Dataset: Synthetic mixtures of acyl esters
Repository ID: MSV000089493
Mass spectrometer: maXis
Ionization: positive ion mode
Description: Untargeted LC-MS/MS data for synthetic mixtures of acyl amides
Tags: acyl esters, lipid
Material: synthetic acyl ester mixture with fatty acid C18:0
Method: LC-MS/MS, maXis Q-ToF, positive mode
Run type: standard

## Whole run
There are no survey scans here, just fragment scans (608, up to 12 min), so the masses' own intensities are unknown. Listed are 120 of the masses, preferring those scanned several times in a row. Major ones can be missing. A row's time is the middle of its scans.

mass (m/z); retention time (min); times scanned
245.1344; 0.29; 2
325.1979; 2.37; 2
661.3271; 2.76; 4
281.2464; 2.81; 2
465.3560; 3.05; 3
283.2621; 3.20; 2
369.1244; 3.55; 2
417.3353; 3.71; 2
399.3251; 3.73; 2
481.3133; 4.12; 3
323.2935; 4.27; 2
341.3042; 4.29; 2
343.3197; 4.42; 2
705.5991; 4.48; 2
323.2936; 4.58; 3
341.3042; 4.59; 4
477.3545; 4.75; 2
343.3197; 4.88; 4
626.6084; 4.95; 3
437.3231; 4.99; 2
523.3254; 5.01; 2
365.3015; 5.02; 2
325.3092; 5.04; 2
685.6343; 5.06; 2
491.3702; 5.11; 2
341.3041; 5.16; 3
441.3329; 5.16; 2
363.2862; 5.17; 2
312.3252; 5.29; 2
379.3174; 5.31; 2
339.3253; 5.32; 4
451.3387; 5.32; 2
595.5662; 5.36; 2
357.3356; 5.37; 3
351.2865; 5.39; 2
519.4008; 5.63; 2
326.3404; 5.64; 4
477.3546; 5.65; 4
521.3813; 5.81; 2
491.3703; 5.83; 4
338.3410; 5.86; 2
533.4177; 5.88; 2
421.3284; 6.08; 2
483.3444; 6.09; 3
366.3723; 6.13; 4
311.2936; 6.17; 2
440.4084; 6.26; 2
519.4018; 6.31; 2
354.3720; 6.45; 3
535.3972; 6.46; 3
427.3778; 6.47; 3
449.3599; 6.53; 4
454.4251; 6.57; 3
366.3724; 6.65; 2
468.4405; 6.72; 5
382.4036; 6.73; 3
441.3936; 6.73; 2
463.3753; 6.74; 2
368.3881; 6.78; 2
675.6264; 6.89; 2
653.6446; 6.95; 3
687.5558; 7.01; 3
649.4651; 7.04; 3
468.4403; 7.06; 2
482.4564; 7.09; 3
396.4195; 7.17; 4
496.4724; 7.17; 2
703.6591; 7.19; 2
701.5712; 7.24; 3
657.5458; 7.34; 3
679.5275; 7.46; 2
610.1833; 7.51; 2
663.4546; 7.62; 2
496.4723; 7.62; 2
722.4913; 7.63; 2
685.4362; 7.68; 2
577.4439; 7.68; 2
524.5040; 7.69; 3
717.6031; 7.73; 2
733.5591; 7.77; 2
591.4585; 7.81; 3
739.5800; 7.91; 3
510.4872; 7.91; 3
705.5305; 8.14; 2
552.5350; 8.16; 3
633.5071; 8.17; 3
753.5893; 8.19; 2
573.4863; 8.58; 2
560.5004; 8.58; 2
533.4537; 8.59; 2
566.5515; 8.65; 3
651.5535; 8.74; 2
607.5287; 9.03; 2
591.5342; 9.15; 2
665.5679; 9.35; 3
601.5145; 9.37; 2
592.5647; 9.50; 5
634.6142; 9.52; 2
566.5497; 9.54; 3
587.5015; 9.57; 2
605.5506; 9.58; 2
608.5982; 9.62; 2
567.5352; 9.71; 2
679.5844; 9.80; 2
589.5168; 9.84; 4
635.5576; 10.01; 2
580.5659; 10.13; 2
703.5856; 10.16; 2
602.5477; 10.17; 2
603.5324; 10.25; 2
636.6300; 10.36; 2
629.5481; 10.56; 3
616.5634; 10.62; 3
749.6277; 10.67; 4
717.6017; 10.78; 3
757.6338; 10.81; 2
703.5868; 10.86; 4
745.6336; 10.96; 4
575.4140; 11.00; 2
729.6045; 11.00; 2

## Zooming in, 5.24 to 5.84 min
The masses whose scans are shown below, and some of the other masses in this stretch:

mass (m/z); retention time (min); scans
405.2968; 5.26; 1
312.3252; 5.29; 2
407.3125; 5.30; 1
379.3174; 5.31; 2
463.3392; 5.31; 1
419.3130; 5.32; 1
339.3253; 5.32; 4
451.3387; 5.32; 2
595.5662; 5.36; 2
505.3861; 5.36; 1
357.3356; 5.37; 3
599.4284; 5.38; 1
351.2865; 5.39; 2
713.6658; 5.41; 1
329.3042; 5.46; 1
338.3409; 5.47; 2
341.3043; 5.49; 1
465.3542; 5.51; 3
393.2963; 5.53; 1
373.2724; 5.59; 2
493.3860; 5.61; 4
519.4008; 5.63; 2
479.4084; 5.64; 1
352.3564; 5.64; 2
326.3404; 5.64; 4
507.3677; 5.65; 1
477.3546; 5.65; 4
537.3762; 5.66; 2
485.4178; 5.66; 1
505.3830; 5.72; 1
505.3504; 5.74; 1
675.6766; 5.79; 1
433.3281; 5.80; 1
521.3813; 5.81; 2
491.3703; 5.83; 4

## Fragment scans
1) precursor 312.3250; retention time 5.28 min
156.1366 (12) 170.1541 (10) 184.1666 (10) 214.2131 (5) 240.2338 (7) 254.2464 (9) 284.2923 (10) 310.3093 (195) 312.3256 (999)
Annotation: Tentative composition C20H42NO+. A better scan would help confirm this.

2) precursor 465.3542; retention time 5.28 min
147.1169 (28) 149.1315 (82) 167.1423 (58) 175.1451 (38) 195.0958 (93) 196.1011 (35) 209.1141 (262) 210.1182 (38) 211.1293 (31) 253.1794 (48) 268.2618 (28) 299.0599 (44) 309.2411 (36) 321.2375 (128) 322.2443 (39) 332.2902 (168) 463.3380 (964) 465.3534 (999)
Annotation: Fragments with one fitting formula: 167.1423 C11H19O+, 149.1315 C11H17+.

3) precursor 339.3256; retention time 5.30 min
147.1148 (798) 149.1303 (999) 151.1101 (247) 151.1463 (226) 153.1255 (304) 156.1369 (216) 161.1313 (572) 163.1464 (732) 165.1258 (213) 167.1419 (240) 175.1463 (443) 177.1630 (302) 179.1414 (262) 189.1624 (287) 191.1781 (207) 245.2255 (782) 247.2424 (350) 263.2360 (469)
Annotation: Likely formula C22H42O2 ([M+H]+, ion C22H43O2+). (p = 0.98).
Fragment ions:
m/z 179.1414 C12H19O+
m/z 177.1630 C13H21+
m/z 175.1463 C13H19+
m/z 167.1419 C11H19O+
m/z 165.1258 C11H17O+
m/z 163.1464 C12H19+
m/z 161.1313 C12H17+
m/z 153.1255 C10H17O+
m/z 151.1463 C11H19+
m/z 151.1101 C10H15O+
m/z 147.1148 C11H15+

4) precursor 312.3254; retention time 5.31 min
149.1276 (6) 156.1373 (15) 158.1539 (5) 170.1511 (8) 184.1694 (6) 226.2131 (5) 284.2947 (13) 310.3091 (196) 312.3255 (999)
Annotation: Tentative composition C20H42NO+.

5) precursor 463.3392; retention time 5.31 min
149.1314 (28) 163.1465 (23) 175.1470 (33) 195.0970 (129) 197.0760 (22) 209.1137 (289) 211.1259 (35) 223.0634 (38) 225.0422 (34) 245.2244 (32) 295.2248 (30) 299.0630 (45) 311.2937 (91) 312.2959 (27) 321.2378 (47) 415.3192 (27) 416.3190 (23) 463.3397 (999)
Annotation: Fragments with one fitting formula: 163.1465 C12H19+, 149.1314 C11H17+.

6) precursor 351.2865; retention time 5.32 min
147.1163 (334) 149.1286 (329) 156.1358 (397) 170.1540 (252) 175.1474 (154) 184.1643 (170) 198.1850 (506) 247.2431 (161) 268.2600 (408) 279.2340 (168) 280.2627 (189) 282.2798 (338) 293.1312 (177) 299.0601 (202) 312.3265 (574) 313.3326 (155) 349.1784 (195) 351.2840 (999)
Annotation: Tentative composition C20H40NaO3+. This ion alone may not settle the call. Some main peaks are unassigned, so the spectrum may be mixed.

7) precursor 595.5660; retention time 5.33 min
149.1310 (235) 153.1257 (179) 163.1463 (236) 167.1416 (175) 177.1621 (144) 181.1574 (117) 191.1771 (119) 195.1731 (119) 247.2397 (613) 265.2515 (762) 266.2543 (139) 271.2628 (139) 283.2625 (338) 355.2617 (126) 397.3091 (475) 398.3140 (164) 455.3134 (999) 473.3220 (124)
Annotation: Composition C38H75O4+; not identified further. (p = 1.00). Likely class: Fatty Acyls.
Fragment ions:
m/z 283.2625 C18H35O2+
m/z 265.2515 C18H33O+
m/z 247.2397 C18H31+
m/z 195.1731 C13H23O+
m/z 191.1771 C14H23+
m/z 181.1574 C12H21O+
m/z 177.1621 C13H21+
m/z 167.1416 C11H19O+
m/z 163.1463 C12H19+
m/z 153.1257 C10H17O+
m/z 149.1310 C11H17+

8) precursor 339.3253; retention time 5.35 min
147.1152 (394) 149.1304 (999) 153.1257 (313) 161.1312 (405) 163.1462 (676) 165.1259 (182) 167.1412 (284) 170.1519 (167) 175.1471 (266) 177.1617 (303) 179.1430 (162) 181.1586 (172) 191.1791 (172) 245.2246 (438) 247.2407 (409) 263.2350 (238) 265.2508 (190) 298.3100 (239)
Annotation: Likely formula C22H42O2 ([M+H]+, ion C22H43O2+). A better scan would help confirm this. (p = 0.90).
Fragment ions:
m/z 265.2508 C18H33O+ (loss of C4H10O)
m/z 177.1617 C13H21+
m/z 175.1471 C13H19+
m/z 167.1412 C11H19O+
m/z 165.1259 C11H17O+
m/z 163.1462 C12H19+
m/z 161.1312 C12H17+
m/z 153.1257 C10H17O+
m/z 149.1304 C11H17+
m/z 147.1152 C11H15+

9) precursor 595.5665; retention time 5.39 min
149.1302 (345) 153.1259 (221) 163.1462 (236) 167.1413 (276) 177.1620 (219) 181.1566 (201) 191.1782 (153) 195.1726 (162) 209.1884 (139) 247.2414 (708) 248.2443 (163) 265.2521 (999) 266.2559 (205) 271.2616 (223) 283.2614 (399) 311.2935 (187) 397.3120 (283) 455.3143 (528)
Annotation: Composition C38H75O4+; not identified further. (p = 1.00). Likely class: Fatty Acyls.
Fragment ions:
m/z 311.2935 C20H39O2+
m/z 283.2614 C18H35O2+
m/z 271.2616 C17H35O2+
m/z 247.2414 C18H31+
m/z 209.1884 C14H25O+
m/z 195.1726 C13H23O+
m/z 191.1782 C14H23+
m/z 181.1566 C12H21O+
m/z 177.1620 C13H21+
m/z 167.1413 C11H19O+
m/z 163.1462 C12H19+
m/z 153.1259 C10H17O+

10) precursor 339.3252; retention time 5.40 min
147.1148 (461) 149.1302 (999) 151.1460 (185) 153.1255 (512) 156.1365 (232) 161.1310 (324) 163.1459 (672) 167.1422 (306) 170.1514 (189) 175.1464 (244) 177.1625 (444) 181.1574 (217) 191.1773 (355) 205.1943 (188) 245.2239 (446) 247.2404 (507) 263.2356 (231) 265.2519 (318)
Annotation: Composition C22H43O2+; not identified further. A better scan would help confirm this. Some main peaks are unassigned, so the spectrum may be mixed.

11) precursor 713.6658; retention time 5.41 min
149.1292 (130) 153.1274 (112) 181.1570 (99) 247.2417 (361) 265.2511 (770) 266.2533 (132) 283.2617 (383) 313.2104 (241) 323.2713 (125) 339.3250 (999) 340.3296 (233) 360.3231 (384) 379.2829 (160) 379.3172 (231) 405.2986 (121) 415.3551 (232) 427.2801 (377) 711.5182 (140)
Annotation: Unassigned.

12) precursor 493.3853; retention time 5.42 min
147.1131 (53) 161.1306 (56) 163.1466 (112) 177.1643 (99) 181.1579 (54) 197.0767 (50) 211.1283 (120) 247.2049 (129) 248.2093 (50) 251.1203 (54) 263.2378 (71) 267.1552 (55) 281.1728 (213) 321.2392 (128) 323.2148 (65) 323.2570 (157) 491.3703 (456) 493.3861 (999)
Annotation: Fragments with one fitting formula: 163.1466 C12H19+, 161.1306 C12H17+.

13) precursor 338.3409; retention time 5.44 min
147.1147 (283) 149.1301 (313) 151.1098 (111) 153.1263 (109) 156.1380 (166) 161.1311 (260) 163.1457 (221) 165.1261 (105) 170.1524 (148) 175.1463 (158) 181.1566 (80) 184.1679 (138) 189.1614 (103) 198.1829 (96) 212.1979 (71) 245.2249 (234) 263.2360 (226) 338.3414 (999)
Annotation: Fragments with one fitting formula: 153.1263 C10H17O+.

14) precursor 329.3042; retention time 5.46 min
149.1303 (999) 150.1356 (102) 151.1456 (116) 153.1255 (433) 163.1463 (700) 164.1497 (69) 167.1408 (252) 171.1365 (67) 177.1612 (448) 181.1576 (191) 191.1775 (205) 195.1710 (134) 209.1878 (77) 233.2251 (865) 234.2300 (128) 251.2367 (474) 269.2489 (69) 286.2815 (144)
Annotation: Tentative composition C20H41O3+. A better scan would help confirm this. Some main peaks are unassigned, so the spectrum may be mixed.

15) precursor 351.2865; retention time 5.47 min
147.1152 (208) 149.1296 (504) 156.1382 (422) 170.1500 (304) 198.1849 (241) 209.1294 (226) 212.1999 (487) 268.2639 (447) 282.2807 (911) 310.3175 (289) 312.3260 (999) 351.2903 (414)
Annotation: Composition C20H40NaO3+; not identified further. This ion alone may not settle the call. Some main peaks are unassigned, so the spectrum may be mixed.

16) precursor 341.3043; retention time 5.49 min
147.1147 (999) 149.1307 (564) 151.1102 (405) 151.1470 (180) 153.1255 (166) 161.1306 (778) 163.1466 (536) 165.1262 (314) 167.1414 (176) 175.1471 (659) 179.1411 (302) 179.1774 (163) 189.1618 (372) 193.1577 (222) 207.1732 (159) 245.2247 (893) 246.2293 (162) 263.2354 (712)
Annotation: Likely formula C21H40O3 ([M+H]+, ion C21H41O3+). (p = 1.00). Likely class: Fatty Acyls.
Fragment ions:
m/z 263.2354 C18H31O+
m/z 245.2247 C18H29+
m/z 179.1774 C13H23+
m/z 179.1411 C12H19O+
m/z 175.1471 C13H19+
m/z 167.1414 C11H19O+
m/z 165.1262 C11H17O+
m/z 163.1466 C12H19+
m/z 161.1306 C12H17+
m/z 153.1255 C10H17O+
m/z 151.1470 C11H19+
m/z 151.1102 C10H15O+
m/z 149.1307 C11H17+

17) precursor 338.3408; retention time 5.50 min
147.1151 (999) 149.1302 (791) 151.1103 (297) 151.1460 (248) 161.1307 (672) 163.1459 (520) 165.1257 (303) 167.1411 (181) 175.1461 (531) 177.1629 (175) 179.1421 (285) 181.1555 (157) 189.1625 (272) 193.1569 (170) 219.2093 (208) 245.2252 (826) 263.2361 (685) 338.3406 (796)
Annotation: Likely formula C22H43NO ([M+H]+, ion C22H44NO+).

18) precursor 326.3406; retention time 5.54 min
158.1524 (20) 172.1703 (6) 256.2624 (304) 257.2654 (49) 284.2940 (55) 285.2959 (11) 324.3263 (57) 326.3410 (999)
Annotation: Likely formula C21H43NO ([M+H]+, ion C21H44NO+). (p = 0.96). Likely class: Fatty Acyls.
Possible structures for C21H43NO [M+H]+ (probability):
amylamine-C16:0, CCCCCCCCCCCCCCCC(=O)NCCCCC (0.16)
N-(3-methylbutyl)hexadecanamide, CCCCCCCCCCCCCCCC(=O)NCCC(C)C (0.10)
CCCCCCCCCCCCCCCC(=O)NCC(C)CC (in silico) (0.06)
none of these (0.68)
Fragment ions:
m/z 326.3410 C21H44NO+ precursor
m/z 284.2940 C18H38NO+ (loss of C3H6)
m/z 256.2624 C16H34NO+ (loss of C5H10)
m/z 158.1524 C9H20NO+

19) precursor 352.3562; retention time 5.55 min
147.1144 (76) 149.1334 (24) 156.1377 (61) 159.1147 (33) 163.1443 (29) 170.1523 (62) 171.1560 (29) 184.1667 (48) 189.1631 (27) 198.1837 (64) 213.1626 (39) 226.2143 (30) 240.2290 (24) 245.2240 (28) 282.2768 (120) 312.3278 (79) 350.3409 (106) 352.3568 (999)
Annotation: Composition C23H46NO+; not identified further. A better scan would help confirm this.

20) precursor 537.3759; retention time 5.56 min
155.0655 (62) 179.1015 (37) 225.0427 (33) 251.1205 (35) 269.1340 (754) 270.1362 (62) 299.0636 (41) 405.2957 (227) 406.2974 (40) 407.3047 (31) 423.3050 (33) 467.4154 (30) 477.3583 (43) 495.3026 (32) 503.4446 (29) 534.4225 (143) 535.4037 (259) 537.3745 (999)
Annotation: Tentative composition C29H54NaO7+. A better scan would help confirm this. (p = 0.79).
Fragment ions:
m/z 537.3745 C29H54NaO7+ precursor
m/z 423.3050 C23H44NaO5+
m/z 405.2957 C23H42NaO4+
m/z 269.1340 C12H22NaO5+

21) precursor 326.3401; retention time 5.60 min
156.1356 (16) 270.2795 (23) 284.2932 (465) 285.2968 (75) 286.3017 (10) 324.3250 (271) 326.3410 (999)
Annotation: Tentative composition C21H44NO+. (p = 0.80).
Possible structures for C21H43NO [M+H]+ (probability):
N-propan-2-yloctadecanamide, CCCCCCCCCCCCCCCCCC(=O)NC(C)C (0.08)
16-methyl-N-propan-2-ylheptadecanamide, CC(C)CCCCCCCCCCCCCCC(=O)NC(C)C (0.04)
none of these (0.88)
Fragment ions:
m/z 326.3410 C21H44NO+ precursor
m/z 284.2932 C18H38NO+ (loss of C3H6)

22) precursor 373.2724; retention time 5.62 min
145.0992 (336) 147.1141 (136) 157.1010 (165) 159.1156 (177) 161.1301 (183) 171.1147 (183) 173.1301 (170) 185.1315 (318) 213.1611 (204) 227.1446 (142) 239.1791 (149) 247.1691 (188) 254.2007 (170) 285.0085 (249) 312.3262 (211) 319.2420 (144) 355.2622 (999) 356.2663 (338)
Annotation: Composition C24H37O3+; not identified further.

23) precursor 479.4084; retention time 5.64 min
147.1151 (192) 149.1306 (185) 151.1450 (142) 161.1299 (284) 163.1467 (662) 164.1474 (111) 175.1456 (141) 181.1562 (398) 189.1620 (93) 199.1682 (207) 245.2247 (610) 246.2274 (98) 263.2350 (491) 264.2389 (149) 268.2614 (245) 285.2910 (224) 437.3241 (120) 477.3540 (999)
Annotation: Composition C30H55O4+; not identified further.

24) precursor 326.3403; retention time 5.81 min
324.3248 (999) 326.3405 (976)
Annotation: Tentative composition C21H44NO+.

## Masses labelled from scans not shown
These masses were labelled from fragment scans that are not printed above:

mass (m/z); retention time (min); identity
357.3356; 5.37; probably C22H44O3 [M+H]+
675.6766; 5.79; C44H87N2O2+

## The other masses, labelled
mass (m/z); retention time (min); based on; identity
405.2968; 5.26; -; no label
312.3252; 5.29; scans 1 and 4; tentatively C20H42NO+
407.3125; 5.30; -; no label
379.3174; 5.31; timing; probably [M+Na]+ of the molecule that gives 357.3356 (C22H44O3)
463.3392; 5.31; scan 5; no label
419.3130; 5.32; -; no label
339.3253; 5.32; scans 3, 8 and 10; probably C22H42O2 [M+H]+
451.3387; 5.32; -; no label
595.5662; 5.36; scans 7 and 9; C38H75O4+
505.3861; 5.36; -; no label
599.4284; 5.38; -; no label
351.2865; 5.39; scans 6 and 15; tentatively C20H40NaO3+ (the spectrum may be mixed)
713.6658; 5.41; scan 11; no label
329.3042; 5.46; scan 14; tentatively C20H41O3+ (the spectrum may be mixed)
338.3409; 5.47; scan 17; probably C22H43NO [M+H]+
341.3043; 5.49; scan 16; probably C21H40O3 [M+H]+
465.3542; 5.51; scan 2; no label
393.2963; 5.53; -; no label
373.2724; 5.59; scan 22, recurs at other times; probably C24H37O3+ (perhaps background, or a peak's tail)
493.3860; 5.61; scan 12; no label
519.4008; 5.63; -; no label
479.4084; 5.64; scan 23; probably C30H55O4+
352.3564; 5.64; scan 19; probably C23H46NO+
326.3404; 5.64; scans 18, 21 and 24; probably C21H43NO [M+H]+
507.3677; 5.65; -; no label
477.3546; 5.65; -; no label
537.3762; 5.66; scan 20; tentatively C29H54NaO7+
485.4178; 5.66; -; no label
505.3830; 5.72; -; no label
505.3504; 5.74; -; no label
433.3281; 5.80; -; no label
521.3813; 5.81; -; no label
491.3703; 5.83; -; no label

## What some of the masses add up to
- At 5.37 min, 2 masses probably come from one molecule, C22H44O3: 357.3356 [M+H]+ and 379.3174 [M+Na]+.